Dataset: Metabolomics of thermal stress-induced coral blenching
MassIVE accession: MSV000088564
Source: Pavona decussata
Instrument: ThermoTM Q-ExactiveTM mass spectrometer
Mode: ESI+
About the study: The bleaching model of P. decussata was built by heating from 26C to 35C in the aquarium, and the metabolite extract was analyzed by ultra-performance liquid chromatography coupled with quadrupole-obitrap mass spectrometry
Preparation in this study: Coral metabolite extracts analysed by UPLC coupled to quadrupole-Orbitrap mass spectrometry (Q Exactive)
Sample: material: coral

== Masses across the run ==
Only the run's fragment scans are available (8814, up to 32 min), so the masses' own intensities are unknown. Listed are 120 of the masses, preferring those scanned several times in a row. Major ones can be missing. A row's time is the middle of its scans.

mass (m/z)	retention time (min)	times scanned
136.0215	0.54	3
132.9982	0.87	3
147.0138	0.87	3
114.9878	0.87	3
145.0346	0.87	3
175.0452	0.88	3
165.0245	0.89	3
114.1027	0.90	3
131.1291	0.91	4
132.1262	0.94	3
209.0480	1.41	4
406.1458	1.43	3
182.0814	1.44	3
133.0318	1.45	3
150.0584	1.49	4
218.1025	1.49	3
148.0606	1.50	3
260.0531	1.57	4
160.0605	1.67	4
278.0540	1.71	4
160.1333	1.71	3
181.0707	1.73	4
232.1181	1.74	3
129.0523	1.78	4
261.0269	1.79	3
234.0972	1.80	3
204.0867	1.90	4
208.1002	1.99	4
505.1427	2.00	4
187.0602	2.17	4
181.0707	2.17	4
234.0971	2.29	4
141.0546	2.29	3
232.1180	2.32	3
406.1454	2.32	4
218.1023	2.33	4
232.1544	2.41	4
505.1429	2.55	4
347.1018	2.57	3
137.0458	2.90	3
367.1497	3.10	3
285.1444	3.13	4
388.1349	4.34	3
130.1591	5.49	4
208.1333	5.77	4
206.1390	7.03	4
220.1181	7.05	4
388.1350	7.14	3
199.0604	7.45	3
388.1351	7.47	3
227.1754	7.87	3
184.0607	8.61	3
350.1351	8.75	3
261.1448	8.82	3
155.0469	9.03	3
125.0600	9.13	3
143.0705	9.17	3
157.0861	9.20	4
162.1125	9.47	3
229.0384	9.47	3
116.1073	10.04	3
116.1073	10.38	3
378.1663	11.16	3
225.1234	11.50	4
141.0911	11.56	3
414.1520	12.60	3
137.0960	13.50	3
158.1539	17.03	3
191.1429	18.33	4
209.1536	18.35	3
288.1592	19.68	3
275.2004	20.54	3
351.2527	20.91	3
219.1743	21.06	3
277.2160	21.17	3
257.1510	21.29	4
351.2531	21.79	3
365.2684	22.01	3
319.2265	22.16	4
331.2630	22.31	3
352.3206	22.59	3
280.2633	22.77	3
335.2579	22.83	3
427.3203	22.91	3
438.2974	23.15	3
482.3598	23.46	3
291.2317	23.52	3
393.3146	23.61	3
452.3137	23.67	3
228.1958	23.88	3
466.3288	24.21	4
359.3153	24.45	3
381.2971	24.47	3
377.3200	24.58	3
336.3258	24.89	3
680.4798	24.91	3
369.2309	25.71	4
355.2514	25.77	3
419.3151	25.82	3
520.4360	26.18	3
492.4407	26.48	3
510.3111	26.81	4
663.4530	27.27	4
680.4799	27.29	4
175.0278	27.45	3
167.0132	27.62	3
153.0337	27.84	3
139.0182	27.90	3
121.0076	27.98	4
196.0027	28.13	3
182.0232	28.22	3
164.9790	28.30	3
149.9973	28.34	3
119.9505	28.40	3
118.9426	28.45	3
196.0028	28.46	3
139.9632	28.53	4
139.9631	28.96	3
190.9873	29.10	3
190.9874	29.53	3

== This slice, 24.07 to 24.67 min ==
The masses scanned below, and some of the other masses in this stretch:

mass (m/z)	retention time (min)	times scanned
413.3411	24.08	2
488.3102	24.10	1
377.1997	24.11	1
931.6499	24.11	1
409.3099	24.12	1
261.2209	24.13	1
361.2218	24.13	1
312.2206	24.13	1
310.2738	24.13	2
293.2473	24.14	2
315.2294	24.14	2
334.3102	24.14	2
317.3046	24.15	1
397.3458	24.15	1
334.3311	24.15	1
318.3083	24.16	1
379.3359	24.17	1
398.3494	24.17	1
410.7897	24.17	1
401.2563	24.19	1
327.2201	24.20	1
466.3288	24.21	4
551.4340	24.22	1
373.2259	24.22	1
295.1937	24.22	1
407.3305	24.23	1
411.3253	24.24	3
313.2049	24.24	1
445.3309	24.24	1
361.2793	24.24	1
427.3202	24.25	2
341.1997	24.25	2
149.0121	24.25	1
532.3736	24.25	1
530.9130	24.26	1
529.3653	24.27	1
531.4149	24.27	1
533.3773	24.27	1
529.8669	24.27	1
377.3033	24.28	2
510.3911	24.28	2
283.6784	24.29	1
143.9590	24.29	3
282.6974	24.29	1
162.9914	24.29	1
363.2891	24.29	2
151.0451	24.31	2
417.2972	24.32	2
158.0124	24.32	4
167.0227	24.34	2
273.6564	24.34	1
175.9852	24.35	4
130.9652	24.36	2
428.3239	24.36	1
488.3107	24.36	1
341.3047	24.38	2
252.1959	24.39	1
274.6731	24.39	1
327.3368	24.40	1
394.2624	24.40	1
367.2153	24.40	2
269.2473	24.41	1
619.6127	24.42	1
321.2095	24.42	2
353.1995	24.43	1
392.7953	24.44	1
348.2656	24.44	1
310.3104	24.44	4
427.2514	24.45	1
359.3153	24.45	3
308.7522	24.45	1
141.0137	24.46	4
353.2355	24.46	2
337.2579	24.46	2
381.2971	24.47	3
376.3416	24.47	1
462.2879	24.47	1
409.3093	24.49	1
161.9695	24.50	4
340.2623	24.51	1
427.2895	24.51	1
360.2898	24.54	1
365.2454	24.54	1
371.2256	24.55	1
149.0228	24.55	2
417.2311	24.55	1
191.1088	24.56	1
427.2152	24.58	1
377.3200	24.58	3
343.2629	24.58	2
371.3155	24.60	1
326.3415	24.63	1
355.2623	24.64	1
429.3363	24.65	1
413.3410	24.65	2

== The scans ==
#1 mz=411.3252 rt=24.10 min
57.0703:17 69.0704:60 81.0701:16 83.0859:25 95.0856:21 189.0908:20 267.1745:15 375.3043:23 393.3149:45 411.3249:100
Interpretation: Composition C28H43O2+; not identified further. (p = 0.98).
Peak assignments:
- 57.0703 C4H9+
- 69.0704 C5H9+
- 81.0701 C6H9+
- 83.0859 C6H11+
- 95.0856 C7H11+
- 189.0908 C12H13O2+
- 267.1745 C19H23O+
- 375.3043 C28H39+
- 393.3149 C28H41O+
- 411.3249 C28H43O2+ precursor

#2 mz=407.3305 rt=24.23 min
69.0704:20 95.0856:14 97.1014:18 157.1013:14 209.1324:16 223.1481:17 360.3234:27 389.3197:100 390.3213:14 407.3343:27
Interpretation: Best ion formula, uncertain: C29H43O+. (p = 0.78).
Peak assignments:
- 69.0704 C5H9+
- 95.0856 C7H11+
- 97.1014 C7H13+
- 157.1013 C12H13+
- 209.1324 C16H17+
- 223.1481 C17H19+
- 389.3197 C29H41+
- 407.3343 C29H43O+ precursor

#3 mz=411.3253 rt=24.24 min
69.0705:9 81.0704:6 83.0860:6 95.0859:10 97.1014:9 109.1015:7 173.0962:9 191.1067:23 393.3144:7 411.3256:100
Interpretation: Composition C28H43O2+; not identified further. This scan alone may not settle the call. (p = 0.96).
Structure candidates for C28H42O2 [M+H]+, most likely first:
- CC(C)C(C)CCC(C)C1CCC2C3=C(CCC21C)C1(C)CCC(=O)CC1=CC3=O (in silico), p=0.07
- CC(C)C(C)CCC(C)C1CCC2C3=CC(=O)C4=CC(=O)CCC4(C)C3CCC21C (in silico), p=0.04
- not listed, p=0.89
Peak assignments:
- 69.0705 C5H9+
- 81.0704 C6H9+
- 83.0860 C6H11+
- 95.0859 C7H11+
- 97.1014 C7H13+
- 109.1015 C8H13+
- 173.0962 C12H13O+
- 191.1067 C12H15O2+
- 411.3256 C28H43O2+ precursor

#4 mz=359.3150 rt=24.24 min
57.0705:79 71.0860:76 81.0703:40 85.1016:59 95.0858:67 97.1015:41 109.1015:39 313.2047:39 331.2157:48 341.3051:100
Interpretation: MG 18:0, C21H42O4, [M+H]+ (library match).
Peak assignments:
- 57.0705 C4H9+
- 71.0860 C5H11+
- 81.0703 C6H9+
- 85.1016 C6H13+
- 95.0858 C7H11+
- 97.1015 C7H13+
- 109.1015 C8H13+
- 341.3051 C21H41O3+

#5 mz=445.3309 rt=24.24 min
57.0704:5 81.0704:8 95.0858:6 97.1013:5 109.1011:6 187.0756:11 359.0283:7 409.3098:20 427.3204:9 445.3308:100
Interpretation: Composition C28H45O4+; not identified further. (p = 1.00). Likely class: Steroids and steroid derivatives.
Peak assignments:
- 57.0704 C4H9+
- 81.0704 C6H9+
- 95.0858 C7H11+
- 97.1013 C7H13+
- 109.1011 C8H13+
- 187.0756 C12H11O2+
- 409.3098 C28H41O2+
- 427.3204 C28H43O3+
- 445.3308 C28H45O4+ precursor

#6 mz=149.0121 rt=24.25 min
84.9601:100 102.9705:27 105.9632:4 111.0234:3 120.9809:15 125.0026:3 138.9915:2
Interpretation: Likely calcium adduct ion: CaC3H9O4+. (p = 0.72)

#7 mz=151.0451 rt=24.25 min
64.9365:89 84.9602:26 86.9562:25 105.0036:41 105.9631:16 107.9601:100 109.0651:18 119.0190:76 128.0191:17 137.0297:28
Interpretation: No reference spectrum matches. No confident formula. Precursor loses CH4O to 119.0190, C2H6O to 105.0036.

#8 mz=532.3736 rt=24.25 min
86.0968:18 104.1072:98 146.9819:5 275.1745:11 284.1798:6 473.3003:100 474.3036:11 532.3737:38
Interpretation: LPC O-18:0, C26H56NO6P, [M+Na]+ (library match).
Peak assignments:
- 86.0968 C5H12N+
- 104.1072 C5H14NO+
- 146.9819 C2H5NaO4P+
- 473.3003 C23H47NaO6P+
- 532.3737 C26H56NNaO6P+ precursor

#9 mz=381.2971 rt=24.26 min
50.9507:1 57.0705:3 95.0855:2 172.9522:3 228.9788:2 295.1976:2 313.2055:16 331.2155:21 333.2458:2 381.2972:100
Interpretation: Appears at about the same time as scan 4, and the two masses fit one molecule, C21H42O4, as [M+H]+ there and [M+Na]+ here. That would make the ion C21H42NaO4+.

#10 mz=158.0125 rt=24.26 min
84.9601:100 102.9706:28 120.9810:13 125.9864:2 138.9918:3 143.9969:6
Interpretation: Likely calcium adduct ion: CaC4H8NO3+. (p = 0.67)

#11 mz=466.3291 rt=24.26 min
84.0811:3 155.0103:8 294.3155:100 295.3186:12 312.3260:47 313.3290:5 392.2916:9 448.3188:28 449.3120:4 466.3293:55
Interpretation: Ion C23H49NO6P+, likely [M+H]+ of C23H48NO6P; structure open. (p = 0.96).
Peak assignments:
- 155.0103 C3H8O5P+
- 294.3155 C20H40N+
- 312.3260 C20H42NO+
- 448.3188 C23H47NO5P+
- 466.3293 C23H49NO6P+ precursor

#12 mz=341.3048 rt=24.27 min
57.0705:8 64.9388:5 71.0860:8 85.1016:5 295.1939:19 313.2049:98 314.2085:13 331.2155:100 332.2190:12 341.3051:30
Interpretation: Comes out with scan 4, and together they fit one molecule, C21H42O4, as [M+H]+ there and [M+H-H2O]+ here. That would make the ion C21H41O3+.

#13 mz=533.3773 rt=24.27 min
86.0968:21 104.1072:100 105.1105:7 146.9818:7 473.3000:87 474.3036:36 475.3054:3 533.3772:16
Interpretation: Likely the lipid LPC O-18:0 (C26H56NO6P, [M+Na]+). What was isolated is the M+1 isotope of that ion. (p = 0.78)

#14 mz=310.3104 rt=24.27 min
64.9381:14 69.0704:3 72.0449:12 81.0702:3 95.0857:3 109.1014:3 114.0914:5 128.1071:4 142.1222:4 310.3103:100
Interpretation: Composition C20H40NO+; not identified further. (p = 0.97).
Peak assignments:
- 69.0704 C5H9+
- 72.0449 C3H6NO+
- 81.0702 C6H9+
- 95.0857 C7H11+
- 109.1014 C8H13+
- 114.0914 C6H12NO+
- 128.1071 C7H14NO+
- 142.1222 C8H16NO+
- 310.3103 C20H40NO+ precursor

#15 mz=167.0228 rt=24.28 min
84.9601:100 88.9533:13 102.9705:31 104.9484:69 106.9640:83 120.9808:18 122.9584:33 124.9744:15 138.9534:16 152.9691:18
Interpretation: Likely inorganic or metal-containing ion. (p = 0.80)

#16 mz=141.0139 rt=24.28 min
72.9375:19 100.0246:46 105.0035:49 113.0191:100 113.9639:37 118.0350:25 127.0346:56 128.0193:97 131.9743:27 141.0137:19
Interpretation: Likely inorganic or metal-containing ion. This scan alone may not settle the call. (p = 0.78)

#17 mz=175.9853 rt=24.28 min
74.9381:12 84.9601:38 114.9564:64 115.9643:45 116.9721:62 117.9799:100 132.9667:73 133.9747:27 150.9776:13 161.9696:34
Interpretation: Likely inorganic or metal-containing ion. (p = 0.80)

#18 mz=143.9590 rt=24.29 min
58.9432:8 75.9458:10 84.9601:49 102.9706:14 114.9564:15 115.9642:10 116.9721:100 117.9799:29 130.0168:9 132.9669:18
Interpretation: Likely inorganic or metal-containing ion. (p = 0.80)

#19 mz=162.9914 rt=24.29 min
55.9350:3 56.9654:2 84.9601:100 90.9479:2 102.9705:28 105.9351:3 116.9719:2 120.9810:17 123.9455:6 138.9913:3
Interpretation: Likely inorganic or metal-containing ion. (p = 0.80)

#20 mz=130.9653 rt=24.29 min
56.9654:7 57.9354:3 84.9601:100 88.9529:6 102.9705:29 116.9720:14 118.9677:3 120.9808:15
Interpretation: Likely inorganic or metal-containing ion. (p = 0.80)

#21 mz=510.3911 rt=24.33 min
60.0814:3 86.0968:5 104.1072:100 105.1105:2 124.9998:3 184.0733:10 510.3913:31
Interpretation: Comes out with scan 8, and the two masses fit one molecule, C26H56NO6P, as [M+Na]+ there and [M+H]+ here. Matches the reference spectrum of LPC O-18:0: C26H56NO6P, ion [M+H]+.
Peak assignments:
- 60.0814 C3H10N+
- 86.0968 C5H12N+
- 104.1072 C5H14NO+
- 124.9998 C2H6O4P+
- 184.0733 C5H15NO4P+
- 510.3913 C26H57NO6P+ precursor

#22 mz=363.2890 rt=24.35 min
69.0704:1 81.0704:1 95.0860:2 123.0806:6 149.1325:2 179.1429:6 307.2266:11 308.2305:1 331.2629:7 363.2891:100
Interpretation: Composition C23H39O3+; not identified further. (p = 0.98).
Peak assignments:
- 69.0704 C5H9+
- 81.0704 C6H9+
- 95.0860 C7H11+
- 123.0806 C8H11O+
- 149.1325 C11H17+
- 179.1429 C12H19O+
- 307.2266 C19H31O3+
- 331.2629 C22H35O2+
- 363.2891 C23H39O3+ precursor

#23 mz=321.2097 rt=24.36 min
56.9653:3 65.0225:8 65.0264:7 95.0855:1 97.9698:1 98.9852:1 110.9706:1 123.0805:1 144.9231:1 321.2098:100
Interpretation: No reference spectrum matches. No confident formula. By mass alone: 95.0855 C7H11+.

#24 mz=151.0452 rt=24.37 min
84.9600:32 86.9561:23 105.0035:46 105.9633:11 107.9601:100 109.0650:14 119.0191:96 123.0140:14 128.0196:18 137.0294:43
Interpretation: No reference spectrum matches. No confident formula. Precursor loses C2H4 to 123.0140, CH4O to 119.0191, C2H6O to 105.0035.

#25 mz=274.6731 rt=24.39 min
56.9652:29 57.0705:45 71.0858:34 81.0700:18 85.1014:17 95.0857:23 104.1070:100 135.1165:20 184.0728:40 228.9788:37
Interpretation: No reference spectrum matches. No confident formula. By mass alone: 71.0858 C5H11+, 57.0705 C4H9+.

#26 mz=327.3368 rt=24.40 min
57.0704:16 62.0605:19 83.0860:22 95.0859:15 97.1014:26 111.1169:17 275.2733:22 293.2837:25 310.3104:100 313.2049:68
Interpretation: Best ion formula, uncertain: C20H43N2O+. (p = 0.59).
Peak assignments:
- 57.0704 C4H9+
- 62.0605 C2H8NO+
- 83.0860 C6H11+
- 95.0859 C7H11+
- 97.1014 C7H13+
- 111.1169 C8H15+
- 310.3104 C20H40NO+

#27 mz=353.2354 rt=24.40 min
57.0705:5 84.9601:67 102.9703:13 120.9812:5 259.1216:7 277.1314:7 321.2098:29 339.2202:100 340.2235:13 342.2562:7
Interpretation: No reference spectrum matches. No confident formula. Precursor loses CH4O to 321.2098. By mass alone: 57.0705 C4H9+.

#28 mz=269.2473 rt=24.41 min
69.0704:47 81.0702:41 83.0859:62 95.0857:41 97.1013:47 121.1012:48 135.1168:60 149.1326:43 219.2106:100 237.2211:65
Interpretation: Composition C17H33O2+; not identified further. (p = 1.00).
Structure candidates for C17H34O3 [M+H-H2O]+, most likely first:
- methyl 7-hydroxyhexadecanoate, CCCCCCCCCC(O)CCCCCC(=O)OC, p=0.07
- methyl 10-hydroxyhexadecanoate, CCCCCCC(O)CCCCCCCCC(=O)OC, p=0.07
- methyl 8-hydroxyhexadecanoate, CCCCCCCCC(O)CCCCCCC(=O)OC, p=0.06
- methyl 6-hydroxyhexadecanoate, CCCCCCCCCCC(O)CCCCC(=O)OC, p=0.05
- methyl 9-hydroxyhexadecanoate, CCCCCCCC(O)CCCCCCCC(=O)OC, p=0.03
- not listed, p=0.72
Peak assignments:
- 69.0704 C5H9+
- 81.0702 C6H9+
- 83.0859 C6H11+
- 95.0857 C7H11+
- 97.1013 C7H13+
- 121.1012 C9H13+
- 135.1168 C10H15+
- 219.2106 C16H27+
- 237.2211 C16H29O+

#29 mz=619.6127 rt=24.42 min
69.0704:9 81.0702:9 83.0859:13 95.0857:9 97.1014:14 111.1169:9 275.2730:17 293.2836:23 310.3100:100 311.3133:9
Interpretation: Composition C40H79N2O2+; not identified further. (p = 0.93).
Peak assignments:
- 69.0704 C5H9+
- 81.0702 C6H9+
- 83.0859 C6H11+
- 95.0857 C7H11+
- 97.1014 C7H13+
- 111.1169 C8H15+
- 275.2730 C20H35+
- 293.2836 C20H37O+
- 310.3100 C20H40NO+

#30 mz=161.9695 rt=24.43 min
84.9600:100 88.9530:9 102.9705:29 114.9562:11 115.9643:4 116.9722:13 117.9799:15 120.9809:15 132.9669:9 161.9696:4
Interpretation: Likely inorganic or metal-containing ion. (p = 0.80)

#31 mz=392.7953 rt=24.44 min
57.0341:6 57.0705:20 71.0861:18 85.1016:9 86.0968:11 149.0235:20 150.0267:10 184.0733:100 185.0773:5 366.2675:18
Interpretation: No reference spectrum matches. No confident formula. By mass alone: 86.0968 C5H12N+, 85.1016 C6H13+, 71.0861 C5H11+, 57.0705 C4H9+, 57.0341 C3H5O+.

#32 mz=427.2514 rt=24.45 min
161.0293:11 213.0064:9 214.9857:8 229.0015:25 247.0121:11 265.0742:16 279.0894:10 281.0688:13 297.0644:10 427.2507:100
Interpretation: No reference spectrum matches. No confident formula.

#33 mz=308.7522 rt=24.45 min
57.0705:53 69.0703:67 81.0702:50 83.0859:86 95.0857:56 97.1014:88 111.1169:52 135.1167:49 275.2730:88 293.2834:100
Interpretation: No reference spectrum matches. No confident formula. By mass alone: 97.1014 C7H13+, 95.0857 C7H11+, 83.0859 C6H11+, 81.0702 C6H9+, 69.0703 C5H9+, 57.0705 C4H9+.

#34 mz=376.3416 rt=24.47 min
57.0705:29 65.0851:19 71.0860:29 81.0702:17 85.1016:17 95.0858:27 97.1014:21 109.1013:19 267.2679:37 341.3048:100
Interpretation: This mass peaks at the same time as that of scan 4, and the two masses fit one molecule, C21H42O4, as [M+H]+ there and [M+NH4]+ here. C21H42O4, [M+NH4]+: MG 18:0 or an isomer (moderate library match).
Peak assignments:
- 71.0860 C5H11+
- 81.0702 C6H9+
- 85.1016 C6H13+
- 95.0858 C7H11+
- 97.1014 C7H13+
- 109.1013 C8H13+
- 267.2679 C18H35O+
- 341.3048 C21H41O3+

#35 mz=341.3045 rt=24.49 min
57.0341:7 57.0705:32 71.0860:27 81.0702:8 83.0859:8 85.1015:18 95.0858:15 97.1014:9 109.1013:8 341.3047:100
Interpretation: This mass peaks at the same time as that of scan 4, and together they fit one molecule, C21H42O4, as [M+H]+ there and [M+H-H2O]+ here. That would make the ion C21H41O3+.
Peak assignments:
- 57.0341 C3H5O+
- 57.0705 C4H9+
- 71.0860 C5H11+
- 81.0702 C6H9+
- 83.0859 C6H11+
- 85.1015 C6H13+
- 95.0858 C7H11+
- 97.1014 C7H13+
- 109.1013 C8H13+
- 341.3047 C21H41O3+ precursor

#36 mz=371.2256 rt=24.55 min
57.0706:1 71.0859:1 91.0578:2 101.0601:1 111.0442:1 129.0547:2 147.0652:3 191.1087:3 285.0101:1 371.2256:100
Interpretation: Likely magnesium adduct ion: MgC16H36O6Na+. (p = 0.95)

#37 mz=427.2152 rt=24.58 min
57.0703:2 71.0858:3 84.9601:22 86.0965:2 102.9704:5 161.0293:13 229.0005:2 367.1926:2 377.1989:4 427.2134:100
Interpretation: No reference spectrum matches. No confident formula. By mass alone: 86.0965 C5H12N+, 71.0858 C5H11+, 57.0703 C4H9+.

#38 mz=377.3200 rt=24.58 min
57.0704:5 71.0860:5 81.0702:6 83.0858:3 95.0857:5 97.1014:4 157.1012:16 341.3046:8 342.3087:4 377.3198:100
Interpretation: Composition C28H41+; not identified further. (p = 0.93).
Peak assignments:
- 57.0704 C4H9+
- 71.0860 C5H11+
- 81.0702 C6H9+
- 83.0858 C6H11+
- 95.0857 C7H11+
- 97.1014 C7H13+
- 157.1012 C12H13+
- 377.3198 C28H41+ precursor

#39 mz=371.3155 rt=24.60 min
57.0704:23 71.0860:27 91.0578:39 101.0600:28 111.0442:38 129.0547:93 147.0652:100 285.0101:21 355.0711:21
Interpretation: Likely Di(2-ethylhexyl) adipate, CCCCC(CC)COC(=O)CCCCC(=O)OCC(CC)CCCC (C22H42O4, [M+H]+). (p = 0.72).
Structure candidates for C22H42O4 [M+H]+, most likely first:
- Di(2-ethylhexyl) adipate, CCCCC(CC)COC(=O)CCCCC(=O)OCC(CC)CCCC, p=0.72
- Dioctyl adipate, CCCCCCCCOC(=O)CCCCC(=O)OCCCCCCCC, p=0.07
- not listed, p=0.21
Peak assignments:
- 57.0704 C4H9+ (*CCCC)
- 71.0860 C5H11+
- 101.0600 C5H9O2+
- 111.0442 C6H7O2+
- 129.0547 C6H9O3+
- 147.0652 C6H11O4+

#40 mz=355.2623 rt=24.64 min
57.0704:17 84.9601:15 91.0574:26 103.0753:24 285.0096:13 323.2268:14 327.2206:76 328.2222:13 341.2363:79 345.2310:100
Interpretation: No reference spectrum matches. No confident formula. By mass alone: 103.0753 C5H11O2+, 57.0704 C4H9+.

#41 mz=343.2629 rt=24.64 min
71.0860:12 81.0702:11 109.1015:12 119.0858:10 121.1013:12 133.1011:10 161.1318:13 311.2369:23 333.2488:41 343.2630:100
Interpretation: Best ion formula, uncertain: C23H35O2+. (p = 0.53).
Peak assignments:
- 71.0860 C5H11+
- 81.0702 C6H9+
- 109.1015 C8H13+
- 119.0858 C9H11+
- 121.1013 C9H13+
- 133.1011 C10H13+
- 161.1318 C12H17+
- 311.2369 C22H31O+
- 343.2630 C23H35O2+ precursor

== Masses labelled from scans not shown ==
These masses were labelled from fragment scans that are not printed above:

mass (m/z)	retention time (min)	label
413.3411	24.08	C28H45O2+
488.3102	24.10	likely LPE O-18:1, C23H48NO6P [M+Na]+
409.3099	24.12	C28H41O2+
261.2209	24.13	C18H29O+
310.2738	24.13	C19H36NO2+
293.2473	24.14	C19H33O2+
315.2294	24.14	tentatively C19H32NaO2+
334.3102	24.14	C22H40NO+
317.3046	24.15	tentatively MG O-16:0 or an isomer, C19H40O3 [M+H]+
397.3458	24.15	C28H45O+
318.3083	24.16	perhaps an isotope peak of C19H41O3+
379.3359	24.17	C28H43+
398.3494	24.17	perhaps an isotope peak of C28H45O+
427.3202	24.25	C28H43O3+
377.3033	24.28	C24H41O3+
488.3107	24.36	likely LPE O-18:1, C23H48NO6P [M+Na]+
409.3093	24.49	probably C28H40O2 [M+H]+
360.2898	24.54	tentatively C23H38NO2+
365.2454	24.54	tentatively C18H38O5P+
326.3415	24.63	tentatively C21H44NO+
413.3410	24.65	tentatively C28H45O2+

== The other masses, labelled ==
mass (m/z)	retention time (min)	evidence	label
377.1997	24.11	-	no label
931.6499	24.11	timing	probably [2M+H]+ of the molecule that gives 488.3102 (likely LPE O-18:1)
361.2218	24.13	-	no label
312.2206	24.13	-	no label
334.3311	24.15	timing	probably [M+NH4]+ of the molecule that gives 317.3046 (tentatively MG O-16:0 or an isomer)
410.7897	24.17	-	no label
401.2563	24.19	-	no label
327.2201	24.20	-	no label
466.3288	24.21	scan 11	probably C23H48NO6P [M+H]+
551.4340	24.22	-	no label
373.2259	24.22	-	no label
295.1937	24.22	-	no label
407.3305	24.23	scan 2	tentatively C29H43O+
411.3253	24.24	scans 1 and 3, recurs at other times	C28H43O2+ (perhaps background, or a peak's tail)
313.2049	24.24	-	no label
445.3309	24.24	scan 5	C28H45O4+
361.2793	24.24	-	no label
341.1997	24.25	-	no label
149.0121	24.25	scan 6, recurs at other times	probably a calcium adduct ion (perhaps background, or a peak's tail)
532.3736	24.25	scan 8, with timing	probably [M+Na]+ of the molecule that gives 510.3911 (putatively LPC O-18:0)
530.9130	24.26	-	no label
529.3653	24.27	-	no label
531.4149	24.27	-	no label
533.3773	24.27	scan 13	perhaps an isotope peak of C26H56NNaO6P+
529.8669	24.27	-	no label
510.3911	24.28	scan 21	putatively LPC O-18:0, C26H56NO6P [M+H]+
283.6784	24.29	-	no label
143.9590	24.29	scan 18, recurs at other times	probably an inorganic or metal-containing ion (perhaps background, or a peak's tail)
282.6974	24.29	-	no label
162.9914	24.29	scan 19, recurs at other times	probably an inorganic or metal-containing ion (perhaps background, or a peak's tail)
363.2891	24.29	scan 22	C23H39O3+
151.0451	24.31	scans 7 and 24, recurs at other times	no label (perhaps background, or a peak's tail)
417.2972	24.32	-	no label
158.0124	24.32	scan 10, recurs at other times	probably a calcium adduct ion (perhaps background, or a peak's tail)
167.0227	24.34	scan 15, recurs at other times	probably an inorganic or metal-containing ion (perhaps background, or a peak's tail)
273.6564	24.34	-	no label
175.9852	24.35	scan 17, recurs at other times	probably an inorganic or metal-containing ion (perhaps background, or a peak's tail)
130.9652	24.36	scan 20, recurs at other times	probably an inorganic or metal-containing ion (perhaps background, or a peak's tail)
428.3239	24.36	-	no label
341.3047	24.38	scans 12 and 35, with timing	probably [M+H-H2O]+ of the molecule that gives 359.3153 (putatively MG 18:0)
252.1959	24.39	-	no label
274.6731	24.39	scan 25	no label
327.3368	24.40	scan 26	tentatively C20H43N2O+
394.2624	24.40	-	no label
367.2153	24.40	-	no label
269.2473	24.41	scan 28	C17H33O2+
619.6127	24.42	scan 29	C40H79N2O2+
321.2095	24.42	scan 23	no label
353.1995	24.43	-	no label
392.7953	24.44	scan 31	no label
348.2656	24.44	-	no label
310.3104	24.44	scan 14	C20H40NO+
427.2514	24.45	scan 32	no label
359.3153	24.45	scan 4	putatively MG 18:0, C21H42O4 [M+H]+
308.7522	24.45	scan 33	no label
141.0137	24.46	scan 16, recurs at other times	probably an inorganic or metal-containing ion (perhaps background, or a peak's tail)
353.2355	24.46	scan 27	no label
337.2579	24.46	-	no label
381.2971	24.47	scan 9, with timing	probably [M+Na]+ of the molecule that gives 359.3153 (putatively MG 18:0)
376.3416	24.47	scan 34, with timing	probably [M+NH4]+ of the molecule that gives 359.3153 (putatively MG 18:0)
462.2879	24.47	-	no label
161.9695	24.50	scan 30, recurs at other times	probably an inorganic or metal-containing ion (perhaps background, or a peak's tail)
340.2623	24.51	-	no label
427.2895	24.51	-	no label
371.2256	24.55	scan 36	probably a magnesium adduct ion
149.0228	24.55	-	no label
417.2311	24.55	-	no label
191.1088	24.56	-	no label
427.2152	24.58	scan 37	no label
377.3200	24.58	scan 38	C28H41+
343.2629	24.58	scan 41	tentatively C23H35O2+
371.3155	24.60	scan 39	likely Di(2-ethylhexyl) adipate, C22H42O4 [M+H]+, usually a lab contaminant
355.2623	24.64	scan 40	no label
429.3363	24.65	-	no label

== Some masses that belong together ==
- At 24.10 min, 2 masses probably come from one molecule, likely LPE O-18:1 (C23H48NO6P): 488.3102 [M+Na]+ and 931.6499 [2M+H]+.
- At 24.15 min, 2 masses probably come from one molecule, tentatively MG O-16:0 or an isomer (C19H40O3): 317.3046 [M+H]+ and 334.3311 [M+NH4]+.
- At 24.28 min, 2 masses probably come from one molecule, putatively LPC O-18:0 (C26H56NO6P): 510.3911 [M+H]+ and 532.3736 [M+Na]+.
- At 24.45 min, 4 masses probably come from one molecule, putatively MG 18:0 (C21H42O4): 359.3153 [M+H]+, 381.2971 [M+Na]+, 376.3416 [M+NH4]+ and 341.3047 [M+H-H2O]+.